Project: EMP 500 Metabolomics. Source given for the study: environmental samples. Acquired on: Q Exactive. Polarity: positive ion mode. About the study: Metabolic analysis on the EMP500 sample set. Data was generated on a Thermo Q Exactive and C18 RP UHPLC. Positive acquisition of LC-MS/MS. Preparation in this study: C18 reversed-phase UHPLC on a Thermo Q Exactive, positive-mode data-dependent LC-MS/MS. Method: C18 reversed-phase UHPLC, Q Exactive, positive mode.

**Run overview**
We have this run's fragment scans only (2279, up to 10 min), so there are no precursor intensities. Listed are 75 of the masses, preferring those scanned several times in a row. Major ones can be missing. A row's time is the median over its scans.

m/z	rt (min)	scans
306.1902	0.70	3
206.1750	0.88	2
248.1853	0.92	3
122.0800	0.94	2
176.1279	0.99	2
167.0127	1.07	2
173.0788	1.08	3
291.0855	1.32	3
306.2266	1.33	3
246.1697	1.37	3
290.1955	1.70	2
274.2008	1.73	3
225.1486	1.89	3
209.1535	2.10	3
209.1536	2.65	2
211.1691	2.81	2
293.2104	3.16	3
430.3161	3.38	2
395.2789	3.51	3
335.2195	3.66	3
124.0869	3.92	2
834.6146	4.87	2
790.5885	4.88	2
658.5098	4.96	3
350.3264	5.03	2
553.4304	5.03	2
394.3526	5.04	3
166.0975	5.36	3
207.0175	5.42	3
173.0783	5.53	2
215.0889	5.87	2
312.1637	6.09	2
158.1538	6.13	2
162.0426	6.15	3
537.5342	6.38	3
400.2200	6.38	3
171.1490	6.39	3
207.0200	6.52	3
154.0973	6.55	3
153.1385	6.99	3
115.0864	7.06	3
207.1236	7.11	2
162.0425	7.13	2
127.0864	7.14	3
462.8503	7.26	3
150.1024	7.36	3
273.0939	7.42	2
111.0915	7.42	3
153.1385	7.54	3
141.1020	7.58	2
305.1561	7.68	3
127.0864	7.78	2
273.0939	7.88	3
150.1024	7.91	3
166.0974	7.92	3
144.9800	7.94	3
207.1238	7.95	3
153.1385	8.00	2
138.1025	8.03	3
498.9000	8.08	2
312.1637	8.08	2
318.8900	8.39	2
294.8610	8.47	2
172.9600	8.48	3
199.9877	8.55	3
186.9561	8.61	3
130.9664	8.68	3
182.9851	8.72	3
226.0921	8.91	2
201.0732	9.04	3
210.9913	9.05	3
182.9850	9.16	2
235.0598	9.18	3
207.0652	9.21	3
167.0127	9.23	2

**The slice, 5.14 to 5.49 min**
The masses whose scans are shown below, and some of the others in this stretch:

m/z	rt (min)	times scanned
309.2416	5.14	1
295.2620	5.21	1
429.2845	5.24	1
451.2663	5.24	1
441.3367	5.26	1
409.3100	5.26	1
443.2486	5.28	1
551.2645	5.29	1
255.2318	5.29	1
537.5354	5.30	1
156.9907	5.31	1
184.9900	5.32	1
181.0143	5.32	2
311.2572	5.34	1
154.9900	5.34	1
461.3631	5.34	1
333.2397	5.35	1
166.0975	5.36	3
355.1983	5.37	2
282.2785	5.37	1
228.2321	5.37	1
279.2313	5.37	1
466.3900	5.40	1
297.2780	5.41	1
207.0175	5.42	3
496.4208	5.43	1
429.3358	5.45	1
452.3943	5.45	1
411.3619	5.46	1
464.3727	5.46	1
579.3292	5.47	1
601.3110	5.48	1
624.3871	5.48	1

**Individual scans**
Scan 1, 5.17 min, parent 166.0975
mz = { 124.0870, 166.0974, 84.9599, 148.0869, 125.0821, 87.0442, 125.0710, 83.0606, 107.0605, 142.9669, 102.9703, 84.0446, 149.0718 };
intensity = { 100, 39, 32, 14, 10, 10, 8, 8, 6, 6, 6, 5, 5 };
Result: Ion C8H12N3O+, likely [M+H]+ of C8H11N3O; structure open.
Candidates for C8H11N3O [M+H]+, with the chance of each:
- N-(2,4-diaminophenyl)acetamide, CC(=O)Nc1ccc(N)cc1N 8%
- CC(=O)Nc1cnc(C)nc1C (in silico) 5%
- N-(2,5-dimethylpyrimidin-4-yl)acetamide, CC(=O)Nc1nc(C)ncc1C (in silico) 3%
- not listed 84%
Peak assignments:
- 83.0606 C4H7N2+ loss of C4H5NO
- 84.0446 C4H6NO+ loss of C4H6N2
- 107.0605 C6H7N2+ loss of C2H5NO
- 124.0870 C6H10N3+ loss of C2H2O
- 125.0710 C6H9N2O+ loss of C2H3N
- 148.0869 C8H10N3+ loss of H2O
- 149.0718 C8H9N2O+ loss of NH3
- 166.0974 C8H12N3O+ (precursor)

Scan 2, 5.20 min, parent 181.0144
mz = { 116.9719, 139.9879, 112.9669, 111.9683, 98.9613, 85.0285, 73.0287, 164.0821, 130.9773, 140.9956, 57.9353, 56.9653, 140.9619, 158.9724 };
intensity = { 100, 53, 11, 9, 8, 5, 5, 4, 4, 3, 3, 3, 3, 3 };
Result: Reads as inorganic or metal-containing ion.

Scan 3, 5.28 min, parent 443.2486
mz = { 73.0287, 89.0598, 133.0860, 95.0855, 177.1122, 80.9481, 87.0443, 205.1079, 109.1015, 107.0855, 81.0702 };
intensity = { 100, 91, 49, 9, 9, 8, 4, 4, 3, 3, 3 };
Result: Ion C19H39O11+, likely [M+H]+ of C19H38O11; structure open.
Candidates for C19H38O11 [M+H]+, with the chance of each:
- O=COCCOCCOCCOCCOCCOCCOCCOCCOCCO (in silico) 17%
- O=C(O)CCOCCOCCOCCOCCOCCOCCOCCOCCO 5%
- not listed 78%
Peak assignments:
- 73.0287 C3H5O2+
- 87.0443 C4H7O2+
- 89.0598 C4H9O2+
- 95.0855 C7H11+
- 133.0860 C6H13O3+
- 177.1122 C8H17O4+

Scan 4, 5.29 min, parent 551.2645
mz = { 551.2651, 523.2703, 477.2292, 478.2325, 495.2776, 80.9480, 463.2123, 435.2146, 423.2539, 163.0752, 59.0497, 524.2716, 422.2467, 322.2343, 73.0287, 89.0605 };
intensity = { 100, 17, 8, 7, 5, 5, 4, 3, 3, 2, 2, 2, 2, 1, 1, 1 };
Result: Losses from the precursor: CO to 523.2703. Fragments with one fitting formula: 89.0605 C4H9O2+, 73.0287 C3H5O2+, 59.0497 C3H7O+. Tentative formulas, best first: C32H39O8+, score 0.46. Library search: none.

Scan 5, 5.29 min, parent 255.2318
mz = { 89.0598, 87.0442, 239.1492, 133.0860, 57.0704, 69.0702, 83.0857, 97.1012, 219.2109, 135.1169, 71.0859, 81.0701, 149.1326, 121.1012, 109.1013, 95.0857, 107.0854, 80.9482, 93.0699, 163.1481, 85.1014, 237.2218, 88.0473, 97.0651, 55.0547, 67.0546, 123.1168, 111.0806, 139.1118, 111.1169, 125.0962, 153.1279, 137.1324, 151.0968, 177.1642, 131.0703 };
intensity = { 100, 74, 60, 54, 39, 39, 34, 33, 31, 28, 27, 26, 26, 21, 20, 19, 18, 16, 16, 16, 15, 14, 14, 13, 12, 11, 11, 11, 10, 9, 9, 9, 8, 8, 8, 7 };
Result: Ion C16H31O2+, likely [M+H]+ of C16H30O2; structure open.
Peak assignments:
- 55.0547 C4H7+
- 57.0704 C4H9+
- 67.0546 C5H7+
- 69.0702 C5H9+
- 71.0859 C5H11+
- 81.0701 C6H9+
- 83.0857 C6H11+
- 85.1014 C6H13+
- 87.0442 C4H7O2+
- 93.0699 C7H9+
- 95.0857 C7H11+
- 97.0651 C6H9O+
- 97.1012 C7H13+
- 107.0854 C8H11+
- 109.1013 C8H13+
- 111.0806 C7H11O+
- 111.1169 C8H15+
- 121.1012 C9H13+
- 123.1168 C9H15+
- 125.0962 C8H13O+
- 135.1169 C10H15+
- 137.1324 C10H17+
- 139.1118 C9H15O+
- 153.1279 C10H17O+
- 177.1642 C13H21+
- 219.2109 C16H27+ loss of 2 H2O
- 237.2218 C16H29O+ loss of H2O

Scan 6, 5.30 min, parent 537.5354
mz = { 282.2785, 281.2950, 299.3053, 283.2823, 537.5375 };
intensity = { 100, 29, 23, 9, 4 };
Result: Tentatively N-[2-(hexadecanoylamino)ethyl]hexadecanamide, CCCCCCCCCCCCCCCC(=O)NCCNC(=O)CCCCCCCCCCCCCCC or a related isomer (C34H68N2O2, [M+H]+). Likely class: Fatty Acyls.
Peak assignments:
- 281.2950 C18H37N2+
- 282.2785 C18H36NO+
- 299.3053 C18H39N2O+
- 537.5375 C34H69N2O2+ (precursor)

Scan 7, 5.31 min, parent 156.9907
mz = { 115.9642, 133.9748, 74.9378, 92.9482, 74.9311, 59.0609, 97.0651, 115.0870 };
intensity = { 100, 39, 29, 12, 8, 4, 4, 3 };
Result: Reads as inorganic or metal-containing ion.

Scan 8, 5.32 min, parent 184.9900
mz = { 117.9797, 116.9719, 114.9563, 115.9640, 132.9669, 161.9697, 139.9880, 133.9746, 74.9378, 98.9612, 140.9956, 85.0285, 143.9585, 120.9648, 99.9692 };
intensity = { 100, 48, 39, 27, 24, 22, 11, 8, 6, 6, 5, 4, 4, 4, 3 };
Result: Reads as inorganic or metal-containing ion.

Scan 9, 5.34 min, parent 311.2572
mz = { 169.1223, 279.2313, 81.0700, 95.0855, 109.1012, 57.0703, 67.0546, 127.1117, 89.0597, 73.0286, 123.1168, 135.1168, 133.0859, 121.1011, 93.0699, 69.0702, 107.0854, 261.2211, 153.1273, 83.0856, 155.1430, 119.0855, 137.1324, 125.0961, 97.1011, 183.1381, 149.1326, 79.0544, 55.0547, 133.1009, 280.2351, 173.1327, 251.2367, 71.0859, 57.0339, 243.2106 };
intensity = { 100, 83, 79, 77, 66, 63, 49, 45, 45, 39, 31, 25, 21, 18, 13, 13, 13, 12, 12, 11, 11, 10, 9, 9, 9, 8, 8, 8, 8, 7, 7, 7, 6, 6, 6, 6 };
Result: Probably FA 18:2;O methyl ester, C19H34O3, as [M+H]+.
Peak assignments:
- 55.0547 C4H7+
- 57.0339 C3H5O+
- 57.0703 C4H9+
- 67.0546 C5H7+
- 69.0702 C5H9+
- 71.0859 C5H11+
- 73.0286 C3H5O2+
- 79.0544 C6H7+
- 81.0700 C6H9+
- 83.0856 C6H11+
- 93.0699 C7H9+
- 95.0855 C7H11+
- 97.1011 C7H13+
- 107.0854 C8H11+
- 109.1012 C8H13+
- 119.0855 C9H11+
- 121.1011 C9H13+
- 123.1168 C9H15+
- 125.0961 C8H13O+
- 127.1117 C8H15O+
- 133.1009 C10H13+
- 135.1168 C10H15+
- 137.1324 C10H17+
- 149.1326 C11H17+
- 153.1273 C10H17O+
- 155.1430 C10H19O+
- 169.1223 C10H17O2+
- 183.1381 C11H19O2+
- 243.2106 C18H27+
- 251.2367 C17H31O+ loss of C2H4O2
- 261.2211 C18H29O+
- 279.2313 C18H31O2+ loss of CH4O

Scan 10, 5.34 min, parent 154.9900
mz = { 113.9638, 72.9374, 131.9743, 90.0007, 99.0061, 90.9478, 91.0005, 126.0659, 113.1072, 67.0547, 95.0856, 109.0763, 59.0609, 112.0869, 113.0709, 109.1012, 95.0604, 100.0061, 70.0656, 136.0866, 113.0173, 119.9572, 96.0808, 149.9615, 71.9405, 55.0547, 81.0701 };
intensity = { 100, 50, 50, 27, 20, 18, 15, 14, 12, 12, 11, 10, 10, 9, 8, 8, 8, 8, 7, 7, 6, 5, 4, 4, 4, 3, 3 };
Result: Reads as iron adduct ion (FeC4H7N2O+).

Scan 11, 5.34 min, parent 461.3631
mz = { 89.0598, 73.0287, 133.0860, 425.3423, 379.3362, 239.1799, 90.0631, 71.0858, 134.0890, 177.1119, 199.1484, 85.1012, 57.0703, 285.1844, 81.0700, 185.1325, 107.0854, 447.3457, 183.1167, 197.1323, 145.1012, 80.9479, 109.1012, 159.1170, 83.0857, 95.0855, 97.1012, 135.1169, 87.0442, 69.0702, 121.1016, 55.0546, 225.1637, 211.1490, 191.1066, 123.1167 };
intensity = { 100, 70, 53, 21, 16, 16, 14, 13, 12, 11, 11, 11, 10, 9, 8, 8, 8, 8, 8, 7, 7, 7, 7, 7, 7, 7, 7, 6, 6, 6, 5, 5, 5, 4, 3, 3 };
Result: Ion formula probably C29H49O4+. A better scan would help confirm this.
Peak assignments:
- 55.0546 C4H7+
- 57.0703 C4H9+
- 69.0702 C5H9+
- 71.0858 C5H11+
- 73.0287 C3H5O2+
- 81.0700 C6H9+
- 83.0857 C6H11+
- 85.1012 C6H13+
- 87.0442 C4H7O2+
- 95.0855 C7H11+
- 97.1012 C7H13+
- 107.0854 C8H11+
- 109.1012 C8H13+
- 121.1016 C9H13+
- 135.1169 C10H15+
- 145.1012 C11H13+
- 159.1170 C12H15+
- 183.1167 C14H15+
- 185.1325 C14H17+
- 197.1323 C15H17+
- 199.1484 C15H19+
- 211.1490 C16H19+
- 225.1637 C17H21+
- 239.1799 C18H23+
- 379.3362 C28H43+
- 425.3423 C29H45O2+ loss of 2 H2O
- 447.3457 C28H47O4+ loss of CH2

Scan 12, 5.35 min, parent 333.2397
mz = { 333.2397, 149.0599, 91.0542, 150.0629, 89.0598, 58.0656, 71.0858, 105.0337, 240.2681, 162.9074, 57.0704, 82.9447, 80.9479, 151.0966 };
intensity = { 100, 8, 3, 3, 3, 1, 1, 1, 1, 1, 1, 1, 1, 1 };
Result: Appears at about the same time as scan 9, and the two masses fit one molecule, C19H34O3, as [M+H]+ there and [M+Na]+ here. That would make the ion C19H34NaO3+.

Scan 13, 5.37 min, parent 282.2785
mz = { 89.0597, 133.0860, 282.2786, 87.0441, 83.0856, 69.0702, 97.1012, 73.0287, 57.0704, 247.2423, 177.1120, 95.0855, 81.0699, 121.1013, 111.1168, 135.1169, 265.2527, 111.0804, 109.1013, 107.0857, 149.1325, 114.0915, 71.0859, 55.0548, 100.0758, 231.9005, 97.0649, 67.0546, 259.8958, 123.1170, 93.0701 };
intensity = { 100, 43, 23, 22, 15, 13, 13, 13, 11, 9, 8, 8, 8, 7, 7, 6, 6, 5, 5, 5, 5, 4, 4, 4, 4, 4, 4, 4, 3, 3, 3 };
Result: The ion is C18H36NO+. Much of the strong signal is not assigned to this ion.

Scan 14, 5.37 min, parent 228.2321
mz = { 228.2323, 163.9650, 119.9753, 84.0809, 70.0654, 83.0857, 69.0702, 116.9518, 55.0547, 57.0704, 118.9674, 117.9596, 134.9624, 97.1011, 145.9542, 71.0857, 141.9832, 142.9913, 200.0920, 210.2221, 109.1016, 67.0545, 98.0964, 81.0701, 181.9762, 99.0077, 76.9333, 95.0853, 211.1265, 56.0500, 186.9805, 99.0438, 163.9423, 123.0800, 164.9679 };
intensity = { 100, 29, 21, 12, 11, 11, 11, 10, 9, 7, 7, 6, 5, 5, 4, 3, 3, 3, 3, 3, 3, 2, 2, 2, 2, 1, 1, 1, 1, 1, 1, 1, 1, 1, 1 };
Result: Ion formula probably C14H30NO+. A better scan would help confirm this.

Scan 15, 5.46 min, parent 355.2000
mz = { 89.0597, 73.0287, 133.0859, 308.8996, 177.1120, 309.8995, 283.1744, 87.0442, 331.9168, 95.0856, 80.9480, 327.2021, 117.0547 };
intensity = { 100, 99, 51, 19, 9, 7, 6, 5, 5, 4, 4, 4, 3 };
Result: Fragments with one fitting formula: 89.0597 C4H9O2+, 73.0287 C3H5O2+. Formula: undetermined. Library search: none.

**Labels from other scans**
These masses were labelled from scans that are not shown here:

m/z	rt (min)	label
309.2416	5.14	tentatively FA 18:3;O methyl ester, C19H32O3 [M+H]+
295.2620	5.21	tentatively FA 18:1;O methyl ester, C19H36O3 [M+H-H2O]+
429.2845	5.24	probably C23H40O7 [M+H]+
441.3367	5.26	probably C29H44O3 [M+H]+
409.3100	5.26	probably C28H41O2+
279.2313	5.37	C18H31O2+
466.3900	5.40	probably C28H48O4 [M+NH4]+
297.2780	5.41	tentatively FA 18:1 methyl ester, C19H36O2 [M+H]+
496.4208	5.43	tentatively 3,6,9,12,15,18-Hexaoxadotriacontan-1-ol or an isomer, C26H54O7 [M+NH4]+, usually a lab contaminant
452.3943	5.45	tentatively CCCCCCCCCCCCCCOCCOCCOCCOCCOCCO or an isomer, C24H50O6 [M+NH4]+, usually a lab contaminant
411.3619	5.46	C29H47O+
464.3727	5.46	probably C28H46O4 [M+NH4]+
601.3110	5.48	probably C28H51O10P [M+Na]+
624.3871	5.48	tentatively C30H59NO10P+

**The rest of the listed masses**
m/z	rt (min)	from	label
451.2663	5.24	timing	probably [M+Na]+ of the molecule that gives 429.2845 (C23H40O7)
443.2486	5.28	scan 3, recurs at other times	probably C19H38O11 [M+H]+ (perhaps background, or a peak's tail)
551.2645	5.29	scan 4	not assigned
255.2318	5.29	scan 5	probably C16H30O2 [M+H]+
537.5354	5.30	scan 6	tentatively N-[2-(hexadecanoylamino)ethyl]hexadecanamide or an isomer, C34H68N2O2 [M+H]+, usually a lab contaminant
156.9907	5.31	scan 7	probably an inorganic or metal-containing ion
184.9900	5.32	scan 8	probably an inorganic or metal-containing ion
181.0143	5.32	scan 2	probably an inorganic or metal-containing ion
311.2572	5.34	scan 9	likely FA 18:2;O methyl ester, C19H34O3 [M+H]+
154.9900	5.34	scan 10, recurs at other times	probably an iron adduct ion (perhaps background, or a peak's tail)
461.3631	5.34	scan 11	tentatively C29H49O4+
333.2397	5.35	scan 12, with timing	probably [M+Na]+ of the molecule that gives 311.2572 (likely FA 18:2;O methyl ester)
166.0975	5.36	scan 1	probably C8H11N3O [M+H]+
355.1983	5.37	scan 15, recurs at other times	not assigned (perhaps background, or a peak's tail)
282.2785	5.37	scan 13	probably C18H36NO+ (the spectrum may be mixed)
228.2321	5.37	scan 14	tentatively C14H30NO+
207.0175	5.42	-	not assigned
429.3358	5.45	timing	probably [M+H-H2O]+ of the molecule that gives 464.3727 (C28H46O4)
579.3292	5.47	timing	probably [M+H]+ of the molecule that gives 601.3110 (C28H51O10P)

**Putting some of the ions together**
- At 5.24 min, 2 masses probably come from one molecule, C23H40O7: 429.2845 [M+H]+ and 451.2663 [M+Na]+.
- At 5.34 min, 2 masses probably come from one molecule, likely FA 18:2;O methyl ester (C19H34O3): 311.2572 [M+H]+ and 333.2397 [M+Na]+.
- At 5.46 min, 2 masses probably come from one molecule, C28H46O4: 464.3727 [M+NH4]+ and 429.3358 [M+H-H2O]+.
- At 5.48 min, 2 masses probably come from one molecule, C28H51O10P: 601.3110 [M+Na]+ and 579.3292 [M+H]+.